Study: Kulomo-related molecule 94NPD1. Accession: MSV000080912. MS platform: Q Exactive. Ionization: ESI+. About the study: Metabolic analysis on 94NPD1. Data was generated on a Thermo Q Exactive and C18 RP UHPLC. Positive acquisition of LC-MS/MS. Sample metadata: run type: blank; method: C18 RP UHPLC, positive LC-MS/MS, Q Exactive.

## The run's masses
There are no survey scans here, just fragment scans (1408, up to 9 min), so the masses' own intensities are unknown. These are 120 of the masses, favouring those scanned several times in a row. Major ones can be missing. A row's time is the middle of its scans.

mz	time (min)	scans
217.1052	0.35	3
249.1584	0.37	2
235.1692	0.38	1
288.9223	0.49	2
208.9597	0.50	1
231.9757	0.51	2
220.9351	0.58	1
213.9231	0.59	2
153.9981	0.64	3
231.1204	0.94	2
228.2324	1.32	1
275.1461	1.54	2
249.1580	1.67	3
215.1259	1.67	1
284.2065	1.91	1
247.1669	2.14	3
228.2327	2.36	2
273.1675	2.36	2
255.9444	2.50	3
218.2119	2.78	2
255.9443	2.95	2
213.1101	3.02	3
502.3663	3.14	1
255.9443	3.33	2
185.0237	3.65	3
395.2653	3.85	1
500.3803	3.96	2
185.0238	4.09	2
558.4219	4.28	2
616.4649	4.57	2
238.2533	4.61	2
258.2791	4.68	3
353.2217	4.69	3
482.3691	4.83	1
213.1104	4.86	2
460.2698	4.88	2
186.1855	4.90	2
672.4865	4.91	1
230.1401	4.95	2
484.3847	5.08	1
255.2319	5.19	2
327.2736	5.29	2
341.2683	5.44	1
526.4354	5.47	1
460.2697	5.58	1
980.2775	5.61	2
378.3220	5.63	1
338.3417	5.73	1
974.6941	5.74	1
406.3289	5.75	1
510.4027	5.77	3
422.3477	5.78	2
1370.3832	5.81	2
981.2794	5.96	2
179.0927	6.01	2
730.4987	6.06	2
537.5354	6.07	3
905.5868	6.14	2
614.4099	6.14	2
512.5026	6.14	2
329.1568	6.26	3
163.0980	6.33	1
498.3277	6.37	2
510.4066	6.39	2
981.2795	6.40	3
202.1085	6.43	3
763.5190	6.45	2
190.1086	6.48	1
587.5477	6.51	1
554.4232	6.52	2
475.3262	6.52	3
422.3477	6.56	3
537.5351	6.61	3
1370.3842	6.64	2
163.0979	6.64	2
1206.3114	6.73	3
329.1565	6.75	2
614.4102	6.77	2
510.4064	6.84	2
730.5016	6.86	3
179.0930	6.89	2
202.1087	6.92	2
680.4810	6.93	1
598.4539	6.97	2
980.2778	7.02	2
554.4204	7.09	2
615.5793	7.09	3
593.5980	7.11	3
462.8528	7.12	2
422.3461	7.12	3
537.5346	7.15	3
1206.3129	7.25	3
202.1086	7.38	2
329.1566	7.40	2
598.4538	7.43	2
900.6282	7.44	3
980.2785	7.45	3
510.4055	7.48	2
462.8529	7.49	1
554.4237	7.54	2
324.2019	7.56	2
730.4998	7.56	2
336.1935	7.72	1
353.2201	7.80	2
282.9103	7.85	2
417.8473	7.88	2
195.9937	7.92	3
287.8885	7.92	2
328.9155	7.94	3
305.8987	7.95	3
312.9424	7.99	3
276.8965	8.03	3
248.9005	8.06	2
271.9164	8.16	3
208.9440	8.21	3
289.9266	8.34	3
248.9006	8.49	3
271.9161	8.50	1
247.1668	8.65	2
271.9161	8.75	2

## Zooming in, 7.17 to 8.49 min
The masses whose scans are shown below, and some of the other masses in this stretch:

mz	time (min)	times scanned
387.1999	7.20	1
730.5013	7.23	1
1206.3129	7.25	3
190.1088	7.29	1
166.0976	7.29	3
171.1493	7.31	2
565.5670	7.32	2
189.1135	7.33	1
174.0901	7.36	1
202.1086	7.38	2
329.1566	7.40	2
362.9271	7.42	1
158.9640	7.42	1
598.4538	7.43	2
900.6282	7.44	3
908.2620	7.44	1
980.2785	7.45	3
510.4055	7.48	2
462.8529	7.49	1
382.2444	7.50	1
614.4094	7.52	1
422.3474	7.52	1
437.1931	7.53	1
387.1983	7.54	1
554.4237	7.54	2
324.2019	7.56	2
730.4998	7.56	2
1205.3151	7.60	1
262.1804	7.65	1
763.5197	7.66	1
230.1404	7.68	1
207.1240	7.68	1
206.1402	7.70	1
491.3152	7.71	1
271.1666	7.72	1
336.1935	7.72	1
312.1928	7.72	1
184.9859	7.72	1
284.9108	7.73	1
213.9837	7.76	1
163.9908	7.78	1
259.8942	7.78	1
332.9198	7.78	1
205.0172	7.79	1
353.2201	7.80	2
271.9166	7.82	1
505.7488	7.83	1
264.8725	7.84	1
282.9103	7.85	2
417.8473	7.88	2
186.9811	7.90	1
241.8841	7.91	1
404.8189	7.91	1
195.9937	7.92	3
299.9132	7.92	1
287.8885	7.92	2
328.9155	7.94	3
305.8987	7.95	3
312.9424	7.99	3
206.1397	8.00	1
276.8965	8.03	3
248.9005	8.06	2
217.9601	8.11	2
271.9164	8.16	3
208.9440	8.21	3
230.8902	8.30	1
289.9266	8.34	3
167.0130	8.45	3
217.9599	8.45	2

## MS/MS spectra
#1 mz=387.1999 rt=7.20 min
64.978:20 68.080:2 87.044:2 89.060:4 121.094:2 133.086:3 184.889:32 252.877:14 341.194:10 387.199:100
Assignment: Composition C17H32NaO8+; not identified further. Another ion of the same compound would help confirm this.

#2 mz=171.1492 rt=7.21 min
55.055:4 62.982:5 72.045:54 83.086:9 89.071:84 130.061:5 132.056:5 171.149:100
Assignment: Likely formula C9H18N2O ([M+H]+, ion C9H19N2O+). Estimated probability 0.89.
Assigned peaks:
- 171.149 C9H19N2O+ precursor
- 89.071 C3H9N2O+ loss of C6H10
- 83.086 C6H11+ loss of C3H8N2O
- 72.045 C3H6NO+ loss of C6H13N
- 55.055 C4H7+
Possible structures for C9H18N2O [M+H]+ (probability):
- 3-Cyclohexyl-1,1-dimethylurea, CN(C)C(=O)NC1CCCCC1: 0.28
- something else: 0.72

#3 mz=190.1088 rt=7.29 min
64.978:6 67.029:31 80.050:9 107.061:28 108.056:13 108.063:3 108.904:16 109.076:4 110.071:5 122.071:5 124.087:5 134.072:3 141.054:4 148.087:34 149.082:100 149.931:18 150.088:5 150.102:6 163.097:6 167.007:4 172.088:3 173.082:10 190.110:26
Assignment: Composition C9H12N5+; not identified further. Estimated probability 0.99.
Assigned peaks:
- 190.110 C9H12N5+ precursor
- 173.082 C9H9N4+ loss of NH3
- 163.097 C8H11N4+ loss of HCN
- 150.102 C8H12N3+ loss of CN2
- 149.082 C7H9N4+ loss of C2H3N
- 148.087 C8H10N3+ loss of CH2N2
- 124.087 C6H10N3+ loss of C3H2N2
- 122.071 C6H8N3+ loss of C3H4N2
- 110.071 C5H8N3+ loss of C4H4N2
- 109.076 C6H9N2+ loss of C3H3N3
- 108.056 C5H6N3+ loss of C4H6N2
- 107.061 C6H7N2+ loss of C3H5N3
- 80.050 C5H6N+
- 67.029 C3H3N2+

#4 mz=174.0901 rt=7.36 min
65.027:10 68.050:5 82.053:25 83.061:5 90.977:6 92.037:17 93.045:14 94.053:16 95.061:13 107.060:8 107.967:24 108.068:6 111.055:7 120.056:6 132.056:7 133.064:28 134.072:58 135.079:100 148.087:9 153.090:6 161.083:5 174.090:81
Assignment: Candidate ion formulas, none certain: C11H12NO+ 0.66. If right, neutral C11H11NO, [M+H]+. Under C11H12NO+: assigned ions: 135.079 C9H11O+, 133.064 C9H9O+, 68.050 C4H6N+.

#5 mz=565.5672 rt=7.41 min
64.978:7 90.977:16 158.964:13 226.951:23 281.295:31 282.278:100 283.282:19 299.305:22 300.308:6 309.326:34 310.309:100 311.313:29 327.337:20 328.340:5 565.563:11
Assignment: Likely N-[2-(hexadecanoylamino)ethyl]octadecanamide, CCCCCCCCCCCCCCCCCC(=O)NCCNC(=O)CCCCCCCCCCCCCCC or a close isomer (C36H72N2O2, [M+H]+). Estimated probability 0.72.
Assigned peaks:
- 565.563 C36H73N2O2+ precursor
- 327.337 C20H43N2O+
- 310.309 C20H40NO+
- 309.326 C20H41N2+
- 299.305 C18H39N2O+
- 282.278 C18H36NO+
- 281.295 C18H37N2+

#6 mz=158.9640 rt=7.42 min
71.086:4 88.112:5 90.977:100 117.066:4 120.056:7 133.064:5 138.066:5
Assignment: Reads as salt cluster ion. Estimated probability 0.80.

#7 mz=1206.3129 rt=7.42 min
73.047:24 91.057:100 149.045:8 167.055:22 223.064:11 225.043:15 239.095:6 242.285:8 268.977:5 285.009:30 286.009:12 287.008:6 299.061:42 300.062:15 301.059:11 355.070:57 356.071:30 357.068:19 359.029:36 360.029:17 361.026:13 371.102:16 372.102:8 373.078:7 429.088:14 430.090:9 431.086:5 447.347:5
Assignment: Reads as siloxane background ion. Estimated probability 0.95.

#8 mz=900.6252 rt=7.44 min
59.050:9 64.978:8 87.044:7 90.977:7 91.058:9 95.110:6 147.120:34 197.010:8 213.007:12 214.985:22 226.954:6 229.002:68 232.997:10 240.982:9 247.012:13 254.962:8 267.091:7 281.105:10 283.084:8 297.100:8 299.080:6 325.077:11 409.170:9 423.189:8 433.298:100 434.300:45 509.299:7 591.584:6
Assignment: Low-mass fragments fit 87.044 C4H7O2+, 59.050 C3H7O+.

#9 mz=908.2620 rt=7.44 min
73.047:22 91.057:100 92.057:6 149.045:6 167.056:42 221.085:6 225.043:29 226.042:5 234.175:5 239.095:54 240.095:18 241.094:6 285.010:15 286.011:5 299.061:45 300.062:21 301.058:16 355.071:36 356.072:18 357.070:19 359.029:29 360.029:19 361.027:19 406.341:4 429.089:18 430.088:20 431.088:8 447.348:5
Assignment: Reads as siloxane background ion. Estimated probability 0.95.

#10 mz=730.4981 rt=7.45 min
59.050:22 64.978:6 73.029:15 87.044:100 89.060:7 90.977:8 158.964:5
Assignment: Best ion formula, uncertain: C35H72NO14+. Estimated probability 0.64.
Assigned peaks:
- 89.060 C4H9O2+
- 87.044 C4H7O2+
- 73.029 C3H5O2+
- 59.050 C3H7O+

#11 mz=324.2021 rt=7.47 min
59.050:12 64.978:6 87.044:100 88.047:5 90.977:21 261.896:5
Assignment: Low-mass fragments fit 87.044 C4H7O2+, 59.050 C3H7O+. Candidate ion formulas, none certain: C14H30NO7+ 0.24.

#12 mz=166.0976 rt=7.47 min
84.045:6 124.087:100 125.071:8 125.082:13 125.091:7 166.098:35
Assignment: Likely formula C8H11N3O ([M+H]+, ion C8H12N3O+). Estimated probability 0.89.
Assigned peaks:
- 166.098 C8H12N3O+ precursor
- 125.071 C6H9N2O+ loss of C2H3N
- 124.087 C6H10N3+ loss of C2H2O
- 84.045 C4H6NO+ loss of C4H6N2
Possible structures for C8H11N3O [M+H]+ (probability):
- N-(2,5-dimethylpyrimidin-4-yl)acetamide, CC(=O)Nc1nc(C)ncc1C (in silico): 0.09
- CC(=O)Nc1cnc(C)nc1C (in silico): 0.04
- CC(=O)Nc1nc(C)cnc1C (in silico): 0.04
- something else: 0.83

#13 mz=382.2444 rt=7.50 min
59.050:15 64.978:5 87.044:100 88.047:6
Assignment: Likely formula C17H32O8 ([M+NH4]+, ion C17H36NO8+). A better scan would help confirm this. Estimated probability 0.91.
Assigned peaks:
- 87.044 C4H7O2+
- 59.050 C3H7O+

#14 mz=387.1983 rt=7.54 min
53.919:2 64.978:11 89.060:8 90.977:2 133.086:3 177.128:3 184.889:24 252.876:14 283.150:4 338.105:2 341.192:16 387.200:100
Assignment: Appears at about the same time as scan 13, and together they fit one molecule, C17H32O8, as [M+NH4]+ there and [M+Na]+ here. So this ion is probably C17H32NaO8+.

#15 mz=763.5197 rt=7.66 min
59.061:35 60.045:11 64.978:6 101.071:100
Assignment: Low-mass fragments fit 101.071 C4H9N2O+, 60.045 C2H6NO+, 59.061 C2H7N2+.

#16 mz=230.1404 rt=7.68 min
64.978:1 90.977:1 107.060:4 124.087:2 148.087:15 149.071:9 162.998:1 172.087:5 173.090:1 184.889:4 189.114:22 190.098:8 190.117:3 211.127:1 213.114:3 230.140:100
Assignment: Composition C12H16N5+; not identified further. Estimated probability 0.94.
Assigned peaks:
- 230.140 C12H16N5+ precursor
- 213.114 C12H13N4+ loss of NH3
- 189.114 C10H13N4+ loss of C2H3N
- 172.087 C10H10N3+ loss of C2H6N2
- 148.087 C8H10N3+ loss of C4H6N2
- 124.087 C6H10N3+
- 107.060 C6H7N2+

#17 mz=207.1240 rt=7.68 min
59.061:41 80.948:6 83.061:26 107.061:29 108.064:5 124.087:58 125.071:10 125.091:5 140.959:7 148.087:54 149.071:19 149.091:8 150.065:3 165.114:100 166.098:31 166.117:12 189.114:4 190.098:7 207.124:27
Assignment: Composition C10H15N4O+; not identified further. Estimated probability 1.00.
Assigned peaks:
- 207.124 C10H15N4O+ precursor
- 190.098 C10H12N3O+ loss of NH3
- 166.098 C8H12N3O+ loss of C2H3N
- 165.114 C8H13N4+ loss of C2H2O
- 149.071 C8H9N2O+ loss of C2H6N2
- 148.087 C8H10N3+ loss of C2H5NO
- 125.071 C6H9N2O+ loss of C4H6N2
- 124.087 C6H10N3+ loss of C4H5NO
- 107.061 C6H7N2+
- 83.061 C4H7N2+
- 59.061 C2H7N2+

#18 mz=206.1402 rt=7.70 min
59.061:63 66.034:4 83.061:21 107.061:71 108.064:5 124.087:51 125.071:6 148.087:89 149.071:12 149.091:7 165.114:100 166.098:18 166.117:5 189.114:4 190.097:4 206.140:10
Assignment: Composition C10H16N5+; not identified further. Estimated probability 1.00.
Assigned peaks:
- 206.140 C10H16N5+ precursor
- 189.114 C10H13N4+ loss of NH3
- 165.114 C8H13N4+ loss of C2H3N
- 148.087 C8H10N3+ loss of C2H6N2
- 124.087 C6H10N3+ loss of C4H6N2
- 107.061 C6H7N2+ loss of C4H9N3
- 83.061 C4H7N2+
- 59.061 C2H7N2+

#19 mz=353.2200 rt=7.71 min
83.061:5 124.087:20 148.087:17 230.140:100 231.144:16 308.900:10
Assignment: Reads as magnesium adduct ion (MgC13H35N3O4S+). Estimated probability 0.71.

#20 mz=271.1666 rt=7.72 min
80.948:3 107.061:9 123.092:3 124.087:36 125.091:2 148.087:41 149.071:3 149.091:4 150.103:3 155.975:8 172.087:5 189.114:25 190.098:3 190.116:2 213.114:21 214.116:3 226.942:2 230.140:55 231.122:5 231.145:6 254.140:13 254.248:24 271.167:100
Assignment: Best ion formula, uncertain: C14H19N6+. Estimated probability 0.58.
Assigned peaks:
- 271.167 C14H19N6+ precursor
- 254.140 C14H16N5+ loss of NH3
- 230.140 C12H16N5+ loss of C2H3N
- 213.114 C12H13N4+ loss of C2H6N2
- 189.114 C10H13N4+ loss of C4H6N2
- 172.087 C10H10N3+ loss of C4H9N3
- 150.103 C8H12N3+
- 148.087 C8H10N3+
- 124.087 C6H10N3+
- 123.092 C7H11N2+
- 107.061 C6H7N2+

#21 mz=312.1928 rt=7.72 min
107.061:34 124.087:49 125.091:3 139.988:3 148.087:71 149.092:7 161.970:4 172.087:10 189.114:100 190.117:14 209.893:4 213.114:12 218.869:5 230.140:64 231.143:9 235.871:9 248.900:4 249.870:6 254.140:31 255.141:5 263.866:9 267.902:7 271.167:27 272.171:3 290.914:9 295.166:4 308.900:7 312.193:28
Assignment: Ion C15H26N3O4+; neutral C15H25N3O4, RDBE 5; structure open.
Assigned peaks:
- 312.193 C15H26N3O4+ precursor
- 295.166 C15H23N2O4+ loss of NH3
- 271.167 C13H23N2O4+ loss of C2H3N
- 254.140 C13H20NO4+ loss of C2H6N2
- 230.140 C11H20NO4+ loss of C4H6N2
- 213.114 C11H17O4+ loss of C4H9N3
- 189.114 C9H17O4+
- 148.087 C8H10N3+
- 124.087 C6H10N3+
- 107.061 C6H7N2+

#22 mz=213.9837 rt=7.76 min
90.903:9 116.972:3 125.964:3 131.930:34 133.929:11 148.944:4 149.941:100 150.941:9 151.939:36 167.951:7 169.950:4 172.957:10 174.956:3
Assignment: Reads as inorganic or metal-containing ion. Estimated probability 0.80.

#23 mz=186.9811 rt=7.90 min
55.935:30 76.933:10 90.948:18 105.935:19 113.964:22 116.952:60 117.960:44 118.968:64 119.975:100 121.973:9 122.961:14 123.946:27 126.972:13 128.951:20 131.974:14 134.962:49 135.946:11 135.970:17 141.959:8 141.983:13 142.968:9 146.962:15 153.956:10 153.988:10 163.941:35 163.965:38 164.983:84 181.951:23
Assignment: Reads as inorganic or metal-containing ion. Estimated probability 0.80.

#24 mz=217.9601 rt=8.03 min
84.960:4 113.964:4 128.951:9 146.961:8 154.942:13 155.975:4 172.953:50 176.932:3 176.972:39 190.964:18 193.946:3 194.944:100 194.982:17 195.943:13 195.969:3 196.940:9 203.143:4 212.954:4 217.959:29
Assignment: Reads as inorganic or metal-containing ion. Estimated probability 0.80.

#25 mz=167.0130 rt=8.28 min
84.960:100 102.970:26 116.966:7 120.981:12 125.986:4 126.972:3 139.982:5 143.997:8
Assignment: Reads as inorganic or metal-containing ion. Estimated probability 0.80.

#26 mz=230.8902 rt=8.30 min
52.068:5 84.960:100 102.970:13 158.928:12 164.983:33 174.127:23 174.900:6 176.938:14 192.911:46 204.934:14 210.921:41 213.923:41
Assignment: Best ion formula, uncertain: C4HBrNaO5+. Much of the strong signal is not assigned to this ion.

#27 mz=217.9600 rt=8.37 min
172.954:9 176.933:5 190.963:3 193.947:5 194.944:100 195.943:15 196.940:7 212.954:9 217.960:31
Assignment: Reads as inorganic or metal-containing ion. Estimated probability 0.80.

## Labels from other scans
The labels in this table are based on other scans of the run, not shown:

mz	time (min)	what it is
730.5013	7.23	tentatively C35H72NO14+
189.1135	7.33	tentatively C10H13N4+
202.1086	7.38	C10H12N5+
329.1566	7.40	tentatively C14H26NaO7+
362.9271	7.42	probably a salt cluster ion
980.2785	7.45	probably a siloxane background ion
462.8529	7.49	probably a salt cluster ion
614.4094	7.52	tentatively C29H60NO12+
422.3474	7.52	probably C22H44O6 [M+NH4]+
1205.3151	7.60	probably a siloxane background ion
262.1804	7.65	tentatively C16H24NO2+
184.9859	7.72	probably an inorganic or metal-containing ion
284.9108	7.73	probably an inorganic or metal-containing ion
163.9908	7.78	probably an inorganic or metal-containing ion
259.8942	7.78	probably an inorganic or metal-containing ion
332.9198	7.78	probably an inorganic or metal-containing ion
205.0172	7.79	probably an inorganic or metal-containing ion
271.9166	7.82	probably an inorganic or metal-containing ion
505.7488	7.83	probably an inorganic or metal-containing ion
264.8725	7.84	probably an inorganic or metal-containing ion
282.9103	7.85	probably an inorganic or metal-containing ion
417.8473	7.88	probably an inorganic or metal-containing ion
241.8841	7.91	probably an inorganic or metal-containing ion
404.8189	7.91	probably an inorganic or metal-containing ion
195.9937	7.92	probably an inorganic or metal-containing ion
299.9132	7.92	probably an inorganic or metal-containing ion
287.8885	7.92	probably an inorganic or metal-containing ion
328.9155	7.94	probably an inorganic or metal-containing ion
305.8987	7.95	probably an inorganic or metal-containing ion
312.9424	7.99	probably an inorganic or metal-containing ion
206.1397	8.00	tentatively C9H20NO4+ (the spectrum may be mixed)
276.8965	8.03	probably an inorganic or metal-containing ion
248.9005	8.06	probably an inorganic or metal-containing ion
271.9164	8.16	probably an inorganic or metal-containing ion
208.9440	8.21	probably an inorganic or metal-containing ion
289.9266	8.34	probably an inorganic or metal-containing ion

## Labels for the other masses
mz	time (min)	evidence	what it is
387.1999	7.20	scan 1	probably C17H32NaO8+
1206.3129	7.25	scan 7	probably a siloxane background ion
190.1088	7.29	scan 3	C9H12N5+
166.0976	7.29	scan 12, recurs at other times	probably C8H11N3O [M+H]+ (perhaps background, or a peak's tail)
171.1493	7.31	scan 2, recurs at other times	probably C9H18N2O [M+H]+ (perhaps background, or a peak's tail)
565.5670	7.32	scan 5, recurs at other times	likely N-[2-(hexadecanoylamino)ethyl]octadecanamide or an isomer, C36H72N2O2 [M+H]+, usually a lab contaminant (perhaps background, or a peak's tail)
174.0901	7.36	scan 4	unknown
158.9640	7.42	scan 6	probably a salt cluster ion
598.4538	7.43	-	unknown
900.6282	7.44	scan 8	unknown
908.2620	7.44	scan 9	probably a siloxane background ion
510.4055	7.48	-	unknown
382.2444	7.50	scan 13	probably C17H32O8 [M+NH4]+
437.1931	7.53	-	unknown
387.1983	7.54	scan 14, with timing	probably [M+Na]+ of the molecule that gives 382.2444 (C17H32O8)
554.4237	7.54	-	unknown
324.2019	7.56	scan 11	unknown
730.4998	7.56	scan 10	tentatively C35H72NO14+
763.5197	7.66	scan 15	unknown
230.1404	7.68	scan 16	C12H16N5+
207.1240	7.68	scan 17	C10H15N4O+
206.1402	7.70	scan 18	C10H16N5+
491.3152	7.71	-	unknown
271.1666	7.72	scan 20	tentatively C14H19N6+
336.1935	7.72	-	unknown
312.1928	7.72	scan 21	C15H26N3O4+
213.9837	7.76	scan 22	probably an inorganic or metal-containing ion
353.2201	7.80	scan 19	probably a magnesium adduct ion
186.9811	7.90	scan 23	probably an inorganic or metal-containing ion
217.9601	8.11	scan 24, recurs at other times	probably an inorganic or metal-containing ion (perhaps background, or a peak's tail)
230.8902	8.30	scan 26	tentatively C4HBrNaO5+ (the spectrum may be mixed)
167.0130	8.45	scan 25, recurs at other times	probably an inorganic or metal-containing ion (perhaps background, or a peak's tail)
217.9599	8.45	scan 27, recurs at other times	probably an inorganic or metal-containing ion (perhaps background, or a peak's tail)

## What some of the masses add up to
- At 7.50 min, 2 masses probably come from one molecule, C17H32O8: 382.2444 [M+NH4]+ and 387.1983 [M+Na]+.